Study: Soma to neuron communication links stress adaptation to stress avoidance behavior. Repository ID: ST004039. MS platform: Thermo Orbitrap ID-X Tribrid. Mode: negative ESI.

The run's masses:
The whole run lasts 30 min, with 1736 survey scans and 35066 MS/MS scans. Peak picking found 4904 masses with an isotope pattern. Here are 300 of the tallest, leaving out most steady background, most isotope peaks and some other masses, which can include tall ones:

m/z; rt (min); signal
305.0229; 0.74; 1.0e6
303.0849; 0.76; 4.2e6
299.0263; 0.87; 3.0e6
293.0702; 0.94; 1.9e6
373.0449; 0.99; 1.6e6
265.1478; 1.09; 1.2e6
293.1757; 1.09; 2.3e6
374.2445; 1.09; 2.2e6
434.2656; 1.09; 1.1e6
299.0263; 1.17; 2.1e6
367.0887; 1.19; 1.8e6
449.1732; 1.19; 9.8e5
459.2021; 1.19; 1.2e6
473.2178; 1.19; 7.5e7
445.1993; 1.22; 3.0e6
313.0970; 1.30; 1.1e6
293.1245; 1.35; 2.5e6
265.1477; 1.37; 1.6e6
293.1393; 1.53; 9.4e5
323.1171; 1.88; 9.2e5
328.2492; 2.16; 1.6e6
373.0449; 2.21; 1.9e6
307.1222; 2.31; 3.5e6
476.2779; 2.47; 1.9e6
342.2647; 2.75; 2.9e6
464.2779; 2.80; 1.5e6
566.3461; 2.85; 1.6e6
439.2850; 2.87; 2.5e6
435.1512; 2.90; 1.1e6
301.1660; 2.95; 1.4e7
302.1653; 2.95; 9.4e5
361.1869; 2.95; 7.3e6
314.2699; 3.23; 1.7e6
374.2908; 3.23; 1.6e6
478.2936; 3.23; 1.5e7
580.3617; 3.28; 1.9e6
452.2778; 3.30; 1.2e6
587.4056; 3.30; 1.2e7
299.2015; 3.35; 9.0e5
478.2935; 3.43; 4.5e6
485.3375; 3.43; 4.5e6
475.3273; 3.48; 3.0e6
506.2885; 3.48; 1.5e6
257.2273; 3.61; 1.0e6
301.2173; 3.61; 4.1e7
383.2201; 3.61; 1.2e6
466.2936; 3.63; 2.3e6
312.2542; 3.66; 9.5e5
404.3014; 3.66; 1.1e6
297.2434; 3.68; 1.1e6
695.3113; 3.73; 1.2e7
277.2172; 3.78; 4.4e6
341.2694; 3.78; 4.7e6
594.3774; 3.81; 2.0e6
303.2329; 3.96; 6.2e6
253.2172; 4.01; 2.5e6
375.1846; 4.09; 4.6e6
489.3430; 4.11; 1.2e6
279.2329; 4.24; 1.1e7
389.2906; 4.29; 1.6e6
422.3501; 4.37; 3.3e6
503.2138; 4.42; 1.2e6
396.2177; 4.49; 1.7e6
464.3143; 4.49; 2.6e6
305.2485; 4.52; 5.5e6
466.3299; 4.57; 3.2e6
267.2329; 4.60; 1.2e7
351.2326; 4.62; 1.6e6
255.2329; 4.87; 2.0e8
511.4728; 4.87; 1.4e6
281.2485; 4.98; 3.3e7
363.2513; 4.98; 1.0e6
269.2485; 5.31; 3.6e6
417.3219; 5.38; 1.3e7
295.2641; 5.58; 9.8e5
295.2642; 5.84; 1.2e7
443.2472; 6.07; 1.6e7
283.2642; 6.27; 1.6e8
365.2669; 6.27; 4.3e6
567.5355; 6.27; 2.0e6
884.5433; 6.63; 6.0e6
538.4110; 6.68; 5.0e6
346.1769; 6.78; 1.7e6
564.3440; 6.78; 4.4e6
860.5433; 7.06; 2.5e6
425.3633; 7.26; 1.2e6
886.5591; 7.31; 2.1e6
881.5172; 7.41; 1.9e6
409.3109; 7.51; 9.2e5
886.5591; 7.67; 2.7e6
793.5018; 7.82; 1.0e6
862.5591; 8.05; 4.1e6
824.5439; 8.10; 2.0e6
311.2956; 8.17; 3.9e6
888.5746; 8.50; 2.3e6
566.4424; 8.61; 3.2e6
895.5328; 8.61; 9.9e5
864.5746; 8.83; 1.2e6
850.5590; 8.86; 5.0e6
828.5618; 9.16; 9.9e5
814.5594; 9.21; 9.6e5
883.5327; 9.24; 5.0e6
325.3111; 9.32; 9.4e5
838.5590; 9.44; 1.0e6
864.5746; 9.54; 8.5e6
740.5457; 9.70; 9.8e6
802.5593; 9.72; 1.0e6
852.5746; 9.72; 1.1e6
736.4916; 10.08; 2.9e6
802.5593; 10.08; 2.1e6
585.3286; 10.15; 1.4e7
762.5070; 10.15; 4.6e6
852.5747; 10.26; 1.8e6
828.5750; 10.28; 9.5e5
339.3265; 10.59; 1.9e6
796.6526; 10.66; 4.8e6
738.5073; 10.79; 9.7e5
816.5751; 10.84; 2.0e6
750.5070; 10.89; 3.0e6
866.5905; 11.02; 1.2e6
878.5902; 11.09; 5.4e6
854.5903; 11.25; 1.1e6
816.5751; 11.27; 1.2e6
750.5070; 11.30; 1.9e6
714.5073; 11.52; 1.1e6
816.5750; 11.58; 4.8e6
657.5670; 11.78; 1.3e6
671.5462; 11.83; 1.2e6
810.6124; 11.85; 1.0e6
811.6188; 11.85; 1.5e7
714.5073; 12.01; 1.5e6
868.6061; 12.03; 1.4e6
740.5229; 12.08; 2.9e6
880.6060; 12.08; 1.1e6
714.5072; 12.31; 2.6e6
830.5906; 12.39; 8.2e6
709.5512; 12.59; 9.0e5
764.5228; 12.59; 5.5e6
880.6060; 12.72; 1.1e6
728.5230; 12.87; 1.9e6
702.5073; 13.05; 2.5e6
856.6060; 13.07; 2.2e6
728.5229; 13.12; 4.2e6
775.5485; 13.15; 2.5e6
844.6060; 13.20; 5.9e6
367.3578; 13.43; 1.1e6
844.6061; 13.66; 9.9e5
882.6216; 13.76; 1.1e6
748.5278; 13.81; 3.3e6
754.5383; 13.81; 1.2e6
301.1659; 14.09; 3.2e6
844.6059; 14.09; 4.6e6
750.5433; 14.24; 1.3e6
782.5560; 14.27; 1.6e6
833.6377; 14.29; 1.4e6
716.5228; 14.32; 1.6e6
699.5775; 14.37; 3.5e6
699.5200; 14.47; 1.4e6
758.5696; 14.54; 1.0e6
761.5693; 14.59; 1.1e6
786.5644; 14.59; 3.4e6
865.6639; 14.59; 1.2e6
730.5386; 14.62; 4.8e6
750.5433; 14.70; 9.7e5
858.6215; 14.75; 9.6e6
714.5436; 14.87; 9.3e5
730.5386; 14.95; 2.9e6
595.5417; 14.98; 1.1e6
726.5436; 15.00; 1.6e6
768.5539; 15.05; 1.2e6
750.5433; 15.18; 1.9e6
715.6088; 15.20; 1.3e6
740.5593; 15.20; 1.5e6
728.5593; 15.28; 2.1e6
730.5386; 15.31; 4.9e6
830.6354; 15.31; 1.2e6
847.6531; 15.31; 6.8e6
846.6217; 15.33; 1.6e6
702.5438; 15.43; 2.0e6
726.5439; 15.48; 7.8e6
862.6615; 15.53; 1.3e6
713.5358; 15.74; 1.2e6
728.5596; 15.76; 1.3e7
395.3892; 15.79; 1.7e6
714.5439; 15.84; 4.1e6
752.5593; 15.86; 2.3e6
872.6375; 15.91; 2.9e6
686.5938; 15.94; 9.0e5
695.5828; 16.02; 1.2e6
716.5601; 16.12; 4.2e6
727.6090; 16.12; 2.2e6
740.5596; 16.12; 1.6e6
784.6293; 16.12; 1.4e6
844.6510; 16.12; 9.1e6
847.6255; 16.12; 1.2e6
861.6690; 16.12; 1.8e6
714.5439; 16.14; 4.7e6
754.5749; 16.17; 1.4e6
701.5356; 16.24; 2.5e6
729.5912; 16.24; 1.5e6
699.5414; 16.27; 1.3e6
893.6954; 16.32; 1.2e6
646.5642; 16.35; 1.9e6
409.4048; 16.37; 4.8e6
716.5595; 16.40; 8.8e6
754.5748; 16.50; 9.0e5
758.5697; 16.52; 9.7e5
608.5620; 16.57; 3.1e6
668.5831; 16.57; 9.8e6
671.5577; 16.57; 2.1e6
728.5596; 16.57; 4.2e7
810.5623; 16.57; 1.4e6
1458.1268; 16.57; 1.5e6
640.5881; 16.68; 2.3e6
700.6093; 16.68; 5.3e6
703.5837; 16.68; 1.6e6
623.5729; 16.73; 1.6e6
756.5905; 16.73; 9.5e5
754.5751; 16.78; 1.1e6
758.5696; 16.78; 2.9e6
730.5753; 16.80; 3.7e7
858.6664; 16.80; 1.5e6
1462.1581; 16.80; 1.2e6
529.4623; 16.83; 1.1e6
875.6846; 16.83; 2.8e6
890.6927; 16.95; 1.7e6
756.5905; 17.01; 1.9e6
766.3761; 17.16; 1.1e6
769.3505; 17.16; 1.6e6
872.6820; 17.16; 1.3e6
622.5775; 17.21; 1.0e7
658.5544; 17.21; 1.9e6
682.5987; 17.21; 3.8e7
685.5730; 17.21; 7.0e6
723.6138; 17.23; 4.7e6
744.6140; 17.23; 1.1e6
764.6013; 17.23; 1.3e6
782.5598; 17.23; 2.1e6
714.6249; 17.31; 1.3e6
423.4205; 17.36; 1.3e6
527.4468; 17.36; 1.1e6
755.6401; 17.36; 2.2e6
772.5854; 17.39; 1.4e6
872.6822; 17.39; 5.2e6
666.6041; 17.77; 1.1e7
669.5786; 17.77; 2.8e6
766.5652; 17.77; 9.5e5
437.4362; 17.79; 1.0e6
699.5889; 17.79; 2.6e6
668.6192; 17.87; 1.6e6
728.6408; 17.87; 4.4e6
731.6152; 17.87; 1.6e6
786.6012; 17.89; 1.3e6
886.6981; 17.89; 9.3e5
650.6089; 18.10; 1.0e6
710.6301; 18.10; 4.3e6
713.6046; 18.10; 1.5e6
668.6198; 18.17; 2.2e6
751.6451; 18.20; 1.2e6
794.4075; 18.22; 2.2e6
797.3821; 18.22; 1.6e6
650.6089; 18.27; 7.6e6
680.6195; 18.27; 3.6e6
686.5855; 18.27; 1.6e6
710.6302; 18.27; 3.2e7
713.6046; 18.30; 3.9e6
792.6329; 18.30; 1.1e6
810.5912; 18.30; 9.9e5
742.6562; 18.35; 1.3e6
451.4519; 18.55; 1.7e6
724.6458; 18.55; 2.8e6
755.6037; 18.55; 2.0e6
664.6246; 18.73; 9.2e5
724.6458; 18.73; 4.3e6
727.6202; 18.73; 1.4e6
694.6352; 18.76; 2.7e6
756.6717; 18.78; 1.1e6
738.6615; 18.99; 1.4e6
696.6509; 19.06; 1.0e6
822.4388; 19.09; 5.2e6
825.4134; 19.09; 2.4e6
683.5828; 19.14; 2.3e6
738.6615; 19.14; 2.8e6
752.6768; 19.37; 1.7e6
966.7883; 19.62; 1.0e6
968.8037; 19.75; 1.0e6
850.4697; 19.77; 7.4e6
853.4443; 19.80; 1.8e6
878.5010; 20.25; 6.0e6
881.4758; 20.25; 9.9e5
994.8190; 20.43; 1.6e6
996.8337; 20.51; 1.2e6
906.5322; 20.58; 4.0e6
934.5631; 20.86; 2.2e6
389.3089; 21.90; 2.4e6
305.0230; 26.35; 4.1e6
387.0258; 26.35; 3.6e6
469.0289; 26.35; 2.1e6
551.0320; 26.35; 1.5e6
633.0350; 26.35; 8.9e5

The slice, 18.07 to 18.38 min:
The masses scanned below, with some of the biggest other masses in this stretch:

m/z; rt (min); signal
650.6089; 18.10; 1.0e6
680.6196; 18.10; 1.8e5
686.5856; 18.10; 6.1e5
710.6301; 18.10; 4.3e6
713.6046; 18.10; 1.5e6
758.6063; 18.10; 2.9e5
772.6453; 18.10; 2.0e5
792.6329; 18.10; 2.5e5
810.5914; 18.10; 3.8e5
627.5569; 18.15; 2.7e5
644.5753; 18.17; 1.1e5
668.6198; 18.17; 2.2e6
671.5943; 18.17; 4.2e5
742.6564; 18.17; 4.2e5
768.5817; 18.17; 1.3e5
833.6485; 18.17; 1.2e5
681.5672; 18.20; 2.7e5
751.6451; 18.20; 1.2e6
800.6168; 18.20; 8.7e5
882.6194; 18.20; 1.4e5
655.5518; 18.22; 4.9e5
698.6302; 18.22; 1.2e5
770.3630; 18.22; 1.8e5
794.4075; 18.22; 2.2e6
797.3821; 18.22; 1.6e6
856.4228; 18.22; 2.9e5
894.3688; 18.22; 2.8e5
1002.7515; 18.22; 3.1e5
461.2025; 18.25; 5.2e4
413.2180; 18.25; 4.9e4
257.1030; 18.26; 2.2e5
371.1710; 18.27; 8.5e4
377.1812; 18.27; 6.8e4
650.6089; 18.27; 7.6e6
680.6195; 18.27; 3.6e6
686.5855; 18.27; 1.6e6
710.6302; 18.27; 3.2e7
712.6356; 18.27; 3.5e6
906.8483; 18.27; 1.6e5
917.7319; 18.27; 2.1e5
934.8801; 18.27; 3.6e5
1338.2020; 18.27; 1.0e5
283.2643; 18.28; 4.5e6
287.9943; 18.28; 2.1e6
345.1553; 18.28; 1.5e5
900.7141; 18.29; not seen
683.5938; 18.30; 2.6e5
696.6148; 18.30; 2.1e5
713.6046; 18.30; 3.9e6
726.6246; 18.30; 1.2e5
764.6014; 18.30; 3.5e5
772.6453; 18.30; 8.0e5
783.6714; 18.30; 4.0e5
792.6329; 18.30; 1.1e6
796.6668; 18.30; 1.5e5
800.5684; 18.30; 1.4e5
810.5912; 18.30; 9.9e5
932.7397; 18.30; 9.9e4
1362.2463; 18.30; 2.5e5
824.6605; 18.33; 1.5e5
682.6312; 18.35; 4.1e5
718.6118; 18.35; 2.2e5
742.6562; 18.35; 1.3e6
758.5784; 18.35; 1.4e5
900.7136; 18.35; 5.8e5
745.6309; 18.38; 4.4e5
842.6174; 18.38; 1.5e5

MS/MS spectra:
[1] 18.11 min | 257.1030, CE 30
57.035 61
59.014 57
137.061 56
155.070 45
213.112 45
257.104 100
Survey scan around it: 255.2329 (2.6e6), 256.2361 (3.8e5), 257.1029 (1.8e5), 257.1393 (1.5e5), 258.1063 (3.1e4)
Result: C12H17O6-; most likely C12H18O6 as [M-H]-. No structure assigned. The spectrum may be mixed.
Fragment ions:
  m/z 57.035 C3H5O-
  m/z 59.014 C2H3O2-
  m/z 137.061 C8H9O2-
  m/z 155.070 C8H11O3-
  m/z 257.104 C12H17O6- precursor

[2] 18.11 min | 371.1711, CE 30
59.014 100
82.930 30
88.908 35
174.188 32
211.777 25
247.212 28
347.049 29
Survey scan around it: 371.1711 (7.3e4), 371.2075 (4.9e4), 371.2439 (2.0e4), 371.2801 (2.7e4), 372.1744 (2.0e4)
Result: Composition C18H27O8-; not identified further. A better scan would help confirm this. Some main peaks are unassigned, so the spectrum may be mixed. The spectrum may be mixed.

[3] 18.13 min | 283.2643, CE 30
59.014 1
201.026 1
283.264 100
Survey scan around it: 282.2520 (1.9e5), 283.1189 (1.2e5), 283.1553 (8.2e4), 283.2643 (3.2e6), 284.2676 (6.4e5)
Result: Composition C18H35O2-; not identified further. Possibly formed in the source.

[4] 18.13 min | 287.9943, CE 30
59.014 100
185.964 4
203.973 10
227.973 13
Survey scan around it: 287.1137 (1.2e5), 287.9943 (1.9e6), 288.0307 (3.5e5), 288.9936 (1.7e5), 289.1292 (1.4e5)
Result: Mass differences fit C2H4O2 to 227.973. Ranked ion formulas (unconfirmed): C8H8N3O5P2- 0.48; C6H11NO8PS- 0.24. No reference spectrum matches.

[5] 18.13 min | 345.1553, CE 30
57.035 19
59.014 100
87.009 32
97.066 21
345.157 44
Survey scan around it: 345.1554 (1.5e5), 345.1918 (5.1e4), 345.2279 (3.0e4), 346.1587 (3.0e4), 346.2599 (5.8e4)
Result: Tentative composition C16H25O8-.
Fragment ions:
  m/z 57.035 C3H5O-
  m/z 59.014 C2H3O2-
  m/z 87.009 C3H3O3-
  m/z 97.066 C6H9O-
  m/z 345.157 C16H25O8- precursor

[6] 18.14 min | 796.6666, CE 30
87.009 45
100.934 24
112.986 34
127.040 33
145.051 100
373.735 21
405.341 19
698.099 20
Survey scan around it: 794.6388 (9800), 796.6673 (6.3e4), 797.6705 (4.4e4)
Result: No confident formula. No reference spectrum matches.

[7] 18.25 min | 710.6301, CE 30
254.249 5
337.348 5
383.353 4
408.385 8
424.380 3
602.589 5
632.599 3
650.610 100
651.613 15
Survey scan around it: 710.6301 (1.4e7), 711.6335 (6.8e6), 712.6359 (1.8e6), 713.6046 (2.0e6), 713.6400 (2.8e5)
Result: Composition C43H84NO6-; not identified further.
Fragment ions:
  m/z 254.249 C16H32NO-
  m/z 337.348 C23H45O-
  m/z 408.385 C26H50NO2-
  m/z 602.589 C40H76NO2-
  m/z 650.610 C41H80NO4- (loss of C2H4O2)

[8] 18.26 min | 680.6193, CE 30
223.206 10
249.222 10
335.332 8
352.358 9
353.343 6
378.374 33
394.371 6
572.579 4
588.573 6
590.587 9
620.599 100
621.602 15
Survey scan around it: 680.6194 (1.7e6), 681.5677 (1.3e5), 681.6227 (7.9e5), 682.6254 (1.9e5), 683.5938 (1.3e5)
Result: C42H82NO5-; most likely C40H79NO3 as [M+CH3COO]-. No structure assigned. Likely class: Sphingolipids.
Fragment ions:
  m/z 223.206 C15H27O-
  m/z 249.222 C17H29O-
  m/z 335.332 C23H43O-
  m/z 352.358 C23H46NO-
  m/z 353.343 C23H45O2-
  m/z 378.374 C25H48NO-
  m/z 572.579 C39H74NO-
  m/z 588.573 C39H74NO2- (loss of C3H8O3)
  m/z 590.587 C39H76NO2- (loss of C3H6O3)
  m/z 620.599 C40H78NO3- (loss of C2H4O2)

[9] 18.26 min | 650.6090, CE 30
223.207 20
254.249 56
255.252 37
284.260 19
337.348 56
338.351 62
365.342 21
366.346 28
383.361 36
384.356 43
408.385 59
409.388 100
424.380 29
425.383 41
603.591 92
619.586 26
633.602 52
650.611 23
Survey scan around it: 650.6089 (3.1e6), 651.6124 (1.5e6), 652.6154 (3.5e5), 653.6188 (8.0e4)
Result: Comes out with scan 7, and together they fit one molecule, C41H81NO4, as [M+CH3COO]- there and [M-H]- here. The ion is then C41H80NO4-.

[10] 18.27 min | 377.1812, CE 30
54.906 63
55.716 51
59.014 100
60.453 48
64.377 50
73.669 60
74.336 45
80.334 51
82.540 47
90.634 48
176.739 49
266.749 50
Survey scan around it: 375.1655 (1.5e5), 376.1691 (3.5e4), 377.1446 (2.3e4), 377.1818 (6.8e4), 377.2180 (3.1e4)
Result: Tentative composition C17H29O9-. Some main peaks are unassigned, so the spectrum may be mixed.

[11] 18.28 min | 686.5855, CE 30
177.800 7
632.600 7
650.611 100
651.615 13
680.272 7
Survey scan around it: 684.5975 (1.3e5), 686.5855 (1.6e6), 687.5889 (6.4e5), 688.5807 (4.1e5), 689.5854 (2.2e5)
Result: Comes out with scan 7, and together they fit one molecule, C41H81NO4, as [M+CH3COO]- there and [M+Cl]- here. Without that clue: Likely inorganic or metal-containing ion.

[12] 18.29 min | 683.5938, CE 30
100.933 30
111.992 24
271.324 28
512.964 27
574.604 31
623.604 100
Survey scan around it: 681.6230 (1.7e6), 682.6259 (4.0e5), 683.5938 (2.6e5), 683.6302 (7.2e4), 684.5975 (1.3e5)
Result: Appears at about the same time as scan 8, and the two masses fit one molecule, C40H79NO3, as [M+CH3COO]- there and [M+NO3]- here. From this scan alone: Likely inorganic or metal-containing ion.

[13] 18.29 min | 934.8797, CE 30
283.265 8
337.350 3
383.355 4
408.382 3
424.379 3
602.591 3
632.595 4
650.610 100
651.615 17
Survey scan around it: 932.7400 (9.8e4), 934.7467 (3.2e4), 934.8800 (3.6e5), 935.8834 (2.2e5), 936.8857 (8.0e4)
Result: Tentative composition C59H116NO6-.
Fragment ions:
  m/z 283.265 C18H35O2-
  m/z 650.610 C41H80NO4-

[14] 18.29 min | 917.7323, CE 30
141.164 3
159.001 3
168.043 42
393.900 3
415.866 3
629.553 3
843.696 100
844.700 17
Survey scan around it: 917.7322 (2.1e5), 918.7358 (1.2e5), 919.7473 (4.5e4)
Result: Tentatively the lipid SM 44:1;O3 (C49H99N2O7P, [M+CH3COO]-).
Fragment ions:
  m/z 168.043 C4H11NO4P-
  m/z 843.696 C48H96N2O7P- (loss of C3H6O2)

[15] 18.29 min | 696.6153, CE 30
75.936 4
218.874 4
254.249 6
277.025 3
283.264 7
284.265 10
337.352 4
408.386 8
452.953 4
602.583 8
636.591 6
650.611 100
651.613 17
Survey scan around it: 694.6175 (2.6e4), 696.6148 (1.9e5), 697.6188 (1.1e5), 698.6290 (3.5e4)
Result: Comes out with scan 7, and together they fit one molecule, C41H81NO4, as [M+CH3COO]- there and [M+HCOO]- here. So this ion is probably C42H82NO6-.
Fragment ions:
  m/z 254.249 C16H32NO-
  m/z 283.264 C18H35O2-
  m/z 650.611 C41H80NO4- (loss of CH2O2)

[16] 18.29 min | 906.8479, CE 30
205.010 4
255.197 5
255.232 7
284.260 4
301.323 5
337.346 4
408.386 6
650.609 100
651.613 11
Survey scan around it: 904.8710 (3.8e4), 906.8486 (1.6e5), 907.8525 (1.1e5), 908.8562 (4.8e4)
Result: Tentative composition C57H112NO6-.
Fragment ions:
  m/z 255.197 C15H27O3-
  m/z 284.260 C17H34NO2-
  m/z 650.609 C41H80NO4-

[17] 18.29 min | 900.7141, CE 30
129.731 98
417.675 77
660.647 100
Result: Tentative composition C51H98NO11-. A better scan would help confirm this. Some main peaks are unassigned, so the spectrum may be mixed.

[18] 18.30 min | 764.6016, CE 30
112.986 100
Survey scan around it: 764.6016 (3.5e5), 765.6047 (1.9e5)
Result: Comes out with scan 7, and the two masses fit one molecule, C41H81NO4, as [M+CH3COO]- there and [M+CF3COO]- here. [M+CF3COO]- of Cer 41:1;O3, C41H81NO4. This ion alone may not settle the call.
Fragment ions:
  m/z 112.986 C2F3O2-

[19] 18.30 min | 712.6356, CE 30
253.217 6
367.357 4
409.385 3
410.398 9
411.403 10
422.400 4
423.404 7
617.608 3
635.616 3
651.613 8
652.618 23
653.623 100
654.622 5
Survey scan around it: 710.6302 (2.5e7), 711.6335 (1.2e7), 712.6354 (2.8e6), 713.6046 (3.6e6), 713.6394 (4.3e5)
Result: Ranked ion formulas (unconfirmed): C45H82N3O3- 0.61. Top candidate: [M-H]- of C45H83N3O3. Assuming C45H82N3O3-: fragments: 422.400 C27H52NO2-, 367.357 C24H47O2-, 253.217 C16H29O2-. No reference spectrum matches.

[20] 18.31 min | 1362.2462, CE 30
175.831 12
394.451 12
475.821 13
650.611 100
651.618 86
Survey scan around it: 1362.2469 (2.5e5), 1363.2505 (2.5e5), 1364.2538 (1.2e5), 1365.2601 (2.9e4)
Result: Tentative composition C84H165N2O10-. This ion alone may not settle the call. Some main peaks are unassigned, so the spectrum may be mixed.

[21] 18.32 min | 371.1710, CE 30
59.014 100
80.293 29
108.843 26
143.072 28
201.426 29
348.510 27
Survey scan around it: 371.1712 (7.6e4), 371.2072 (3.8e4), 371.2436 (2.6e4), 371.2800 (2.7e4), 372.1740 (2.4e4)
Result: Tentative composition C18H27O8-. The spectrum may be mixed.
Fragment ions:
  m/z 59.014 C2H3O2-
  m/z 143.072 C7H11O3-

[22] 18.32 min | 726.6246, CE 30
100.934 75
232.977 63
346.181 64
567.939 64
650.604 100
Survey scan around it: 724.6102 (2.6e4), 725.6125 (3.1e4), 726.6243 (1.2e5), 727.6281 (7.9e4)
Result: Tentative composition C43H84NO7-. A better scan would help confirm this. Some main peaks are unassigned, so the spectrum may be mixed.

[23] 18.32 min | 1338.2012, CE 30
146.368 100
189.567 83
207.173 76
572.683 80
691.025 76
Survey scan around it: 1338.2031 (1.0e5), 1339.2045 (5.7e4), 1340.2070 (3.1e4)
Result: Tentative composition C82H162ClN2O8-. This ion alone may not settle the call. Some main peaks are unassigned, so the spectrum may be mixed.

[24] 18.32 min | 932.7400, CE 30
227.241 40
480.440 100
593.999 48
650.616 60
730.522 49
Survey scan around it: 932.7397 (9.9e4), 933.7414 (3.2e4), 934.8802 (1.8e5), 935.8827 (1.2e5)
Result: Tentative composition C52H102NO12-.

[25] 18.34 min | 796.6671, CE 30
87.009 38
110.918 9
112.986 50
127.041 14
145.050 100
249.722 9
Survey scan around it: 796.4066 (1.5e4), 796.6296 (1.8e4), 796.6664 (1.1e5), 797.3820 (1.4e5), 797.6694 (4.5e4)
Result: Tentative composition C47H90NO8-. This ion alone may not settle the call. The spectrum may be mixed.
Fragment ions:
  m/z 87.009 C3H3O3-
  m/z 127.041 C6H7O3-
  m/z 145.050 C6H9O4-

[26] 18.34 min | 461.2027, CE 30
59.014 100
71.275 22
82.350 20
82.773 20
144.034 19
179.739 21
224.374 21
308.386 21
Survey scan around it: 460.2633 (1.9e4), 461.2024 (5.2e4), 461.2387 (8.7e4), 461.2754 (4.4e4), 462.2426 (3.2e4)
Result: Composition C21H33O11-; not identified further. This ion alone may not settle the call. Some main peaks are unassigned, so the spectrum may be mixed. The spectrum may be mixed.

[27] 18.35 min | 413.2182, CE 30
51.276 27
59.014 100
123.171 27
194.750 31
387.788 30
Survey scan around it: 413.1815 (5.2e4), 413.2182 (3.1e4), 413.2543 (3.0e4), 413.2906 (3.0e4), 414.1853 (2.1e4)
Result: Tentative composition C21H33O8-. This ion alone may not settle the call. Some main peaks are unassigned, so the spectrum may be mixed. The spectrum may be mixed.

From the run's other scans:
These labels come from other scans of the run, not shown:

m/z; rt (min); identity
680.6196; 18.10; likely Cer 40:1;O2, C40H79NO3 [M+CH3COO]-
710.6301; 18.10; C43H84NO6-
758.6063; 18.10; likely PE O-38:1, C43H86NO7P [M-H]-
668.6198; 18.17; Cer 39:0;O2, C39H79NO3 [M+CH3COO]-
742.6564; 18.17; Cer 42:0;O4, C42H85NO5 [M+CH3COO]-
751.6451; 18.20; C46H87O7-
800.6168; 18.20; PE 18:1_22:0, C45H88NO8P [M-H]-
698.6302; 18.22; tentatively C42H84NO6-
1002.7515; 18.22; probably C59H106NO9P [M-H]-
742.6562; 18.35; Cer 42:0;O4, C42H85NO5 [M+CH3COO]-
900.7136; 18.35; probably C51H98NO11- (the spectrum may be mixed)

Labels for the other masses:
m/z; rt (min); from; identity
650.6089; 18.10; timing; probably [M-H]- of the molecule that gives 710.6301 (C41H81NO4)
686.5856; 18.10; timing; probably [M+Cl]- of the molecule that gives 710.6301 (C41H81NO4)
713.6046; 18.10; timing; probably [M+NO3]- of the molecule that gives 710.6301 (C41H81NO4)
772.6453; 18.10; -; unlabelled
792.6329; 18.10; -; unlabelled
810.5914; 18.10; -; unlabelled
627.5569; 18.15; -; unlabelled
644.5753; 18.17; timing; probably [M+Cl]- of the molecule that gives 668.6198 (Cer 39:0;O2)
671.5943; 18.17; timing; probably [M+NO3]- of the molecule that gives 668.6198 (Cer 39:0;O2)
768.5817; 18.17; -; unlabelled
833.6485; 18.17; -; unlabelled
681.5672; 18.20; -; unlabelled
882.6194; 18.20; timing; probably [M-H+CH3COONa]- of the molecule that gives 800.6168 (PE 18:1_22:0)
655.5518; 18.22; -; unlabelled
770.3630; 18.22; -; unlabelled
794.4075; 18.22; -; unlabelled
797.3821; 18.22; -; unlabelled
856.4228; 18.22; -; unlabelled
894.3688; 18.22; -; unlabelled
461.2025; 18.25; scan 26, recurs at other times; probably C21H33O11- (the spectrum may be mixed) (perhaps background, or a peak's tail)
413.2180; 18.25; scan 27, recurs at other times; tentatively C21H33O8- (the spectrum may be mixed) (perhaps background, or a peak's tail)
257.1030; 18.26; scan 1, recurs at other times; probably C12H18O6 [M-H]- (the spectrum may be mixed) (perhaps background, or a peak's tail)
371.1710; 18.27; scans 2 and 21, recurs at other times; probably C18H27O8- (the spectrum may be mixed) (perhaps background, or a peak's tail)
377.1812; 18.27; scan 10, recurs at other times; tentatively C17H29O9- (the spectrum may be mixed) (perhaps background, or a peak's tail)
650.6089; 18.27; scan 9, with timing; probably [M-H]- of the molecule that gives 764.6014 (likely Cer 41:1;O3)
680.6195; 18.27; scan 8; probably C40H79NO3 [M+CH3COO]-
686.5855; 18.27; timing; probably [M+Cl]- of the molecule that gives 764.6014 (likely Cer 41:1;O3)
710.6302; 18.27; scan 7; C43H84NO6-
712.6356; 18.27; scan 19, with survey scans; probably an isotope peak of 710.6302
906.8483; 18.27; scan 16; tentatively C57H112NO6-
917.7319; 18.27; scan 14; tentatively SM 44:1;O3, C49H99N2O7P [M+CH3COO]-
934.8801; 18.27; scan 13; tentatively C59H116NO6-
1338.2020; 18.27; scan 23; tentatively C82H162ClN2O8- (the spectrum may be mixed)
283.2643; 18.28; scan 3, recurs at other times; probably C18H35O2- (perhaps background, or a peak's tail)
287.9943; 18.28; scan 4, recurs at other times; unlabelled (perhaps background, or a peak's tail)
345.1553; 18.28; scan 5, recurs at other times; tentatively C16H25O8- (perhaps background, or a peak's tail)
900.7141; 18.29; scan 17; tentatively C51H98NO11- (the spectrum may be mixed) (not in the survey scan, so doubtful)
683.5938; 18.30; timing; probably [M+NO3]- of the molecule that gives 680.6195 (C40H79NO3)
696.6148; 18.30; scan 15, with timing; probably [M+HCOO]- of the molecule that gives 764.6014 (likely Cer 41:1;O3)
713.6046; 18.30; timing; probably [M+NO3]- of the molecule that gives 764.6014 (likely Cer 41:1;O3)
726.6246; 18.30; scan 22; tentatively C43H84NO7- (the spectrum may be mixed), which with 1362.2463 fits [M+HCOO]- of C42H83NO5
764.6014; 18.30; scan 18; likely Cer 41:1;O3, C41H81NO4 [M+CF3COO]-
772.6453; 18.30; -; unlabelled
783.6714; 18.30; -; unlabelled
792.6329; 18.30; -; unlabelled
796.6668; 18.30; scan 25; tentatively C47H90NO8- (the spectrum may be mixed)
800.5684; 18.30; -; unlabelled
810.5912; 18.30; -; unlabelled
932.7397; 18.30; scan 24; tentatively C52H102NO12-
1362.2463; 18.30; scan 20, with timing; probably [2M-H]- of the molecule that gives 726.6246 (tentatively C42H83NO5)
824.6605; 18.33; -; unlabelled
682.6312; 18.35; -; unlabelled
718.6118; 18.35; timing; probably [M+Cl]- of the molecule that gives 742.6562 (Cer 42:0;O4)
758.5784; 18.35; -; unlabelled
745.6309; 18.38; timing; probably [M+NO3]- of the molecule that gives 742.6562 (Cer 42:0;O4)
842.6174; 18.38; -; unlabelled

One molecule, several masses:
- At 18.10 min, 4 masses probably come from one molecule, C41H81NO4: 710.6301 [M+CH3COO]-, 650.6089 [M-H]-, 686.5856 [M+Cl]- and 713.6046 [M+NO3]-.
- At 18.17 min, 3 masses probably come from one molecule, Cer 39:0;O2 (C39H79NO3): 668.6198 [M+CH3COO]-, 644.5753 [M+Cl]- and 671.5943 [M+NO3]-.
- At 18.20 min, 2 masses probably come from one molecule, PE 18:1_22:0 (C45H88NO8P): 800.6168 [M-H]- and 882.6194 [M-H+CH3COONa]-.
- At 18.27 min, 2 masses probably come from one molecule, C40H79NO3: 680.6195 [M+CH3COO]- and 683.5938 [M+NO3]-.
- At 18.30 min, 5 masses probably come from one molecule, likely Cer 41:1;O3 (C41H81NO4): 764.6014 [M+CF3COO]-, 650.6089 [M-H]-, 696.6148 [M+HCOO]-, 686.5855 [M+Cl]- and 713.6046 [M+NO3]-.
- At 18.30 min, 2 masses probably come from one molecule, C42H83NO5: 726.6246 [M+HCOO]- and 1362.2463 [2M-H]-.
- At 18.35 min, 3 masses probably come from one molecule, Cer 42:0;O4 (C42H85NO5): 742.6562 [M+CH3COO]-, 718.6118 [M+Cl]- and 745.6309 [M+NO3]-.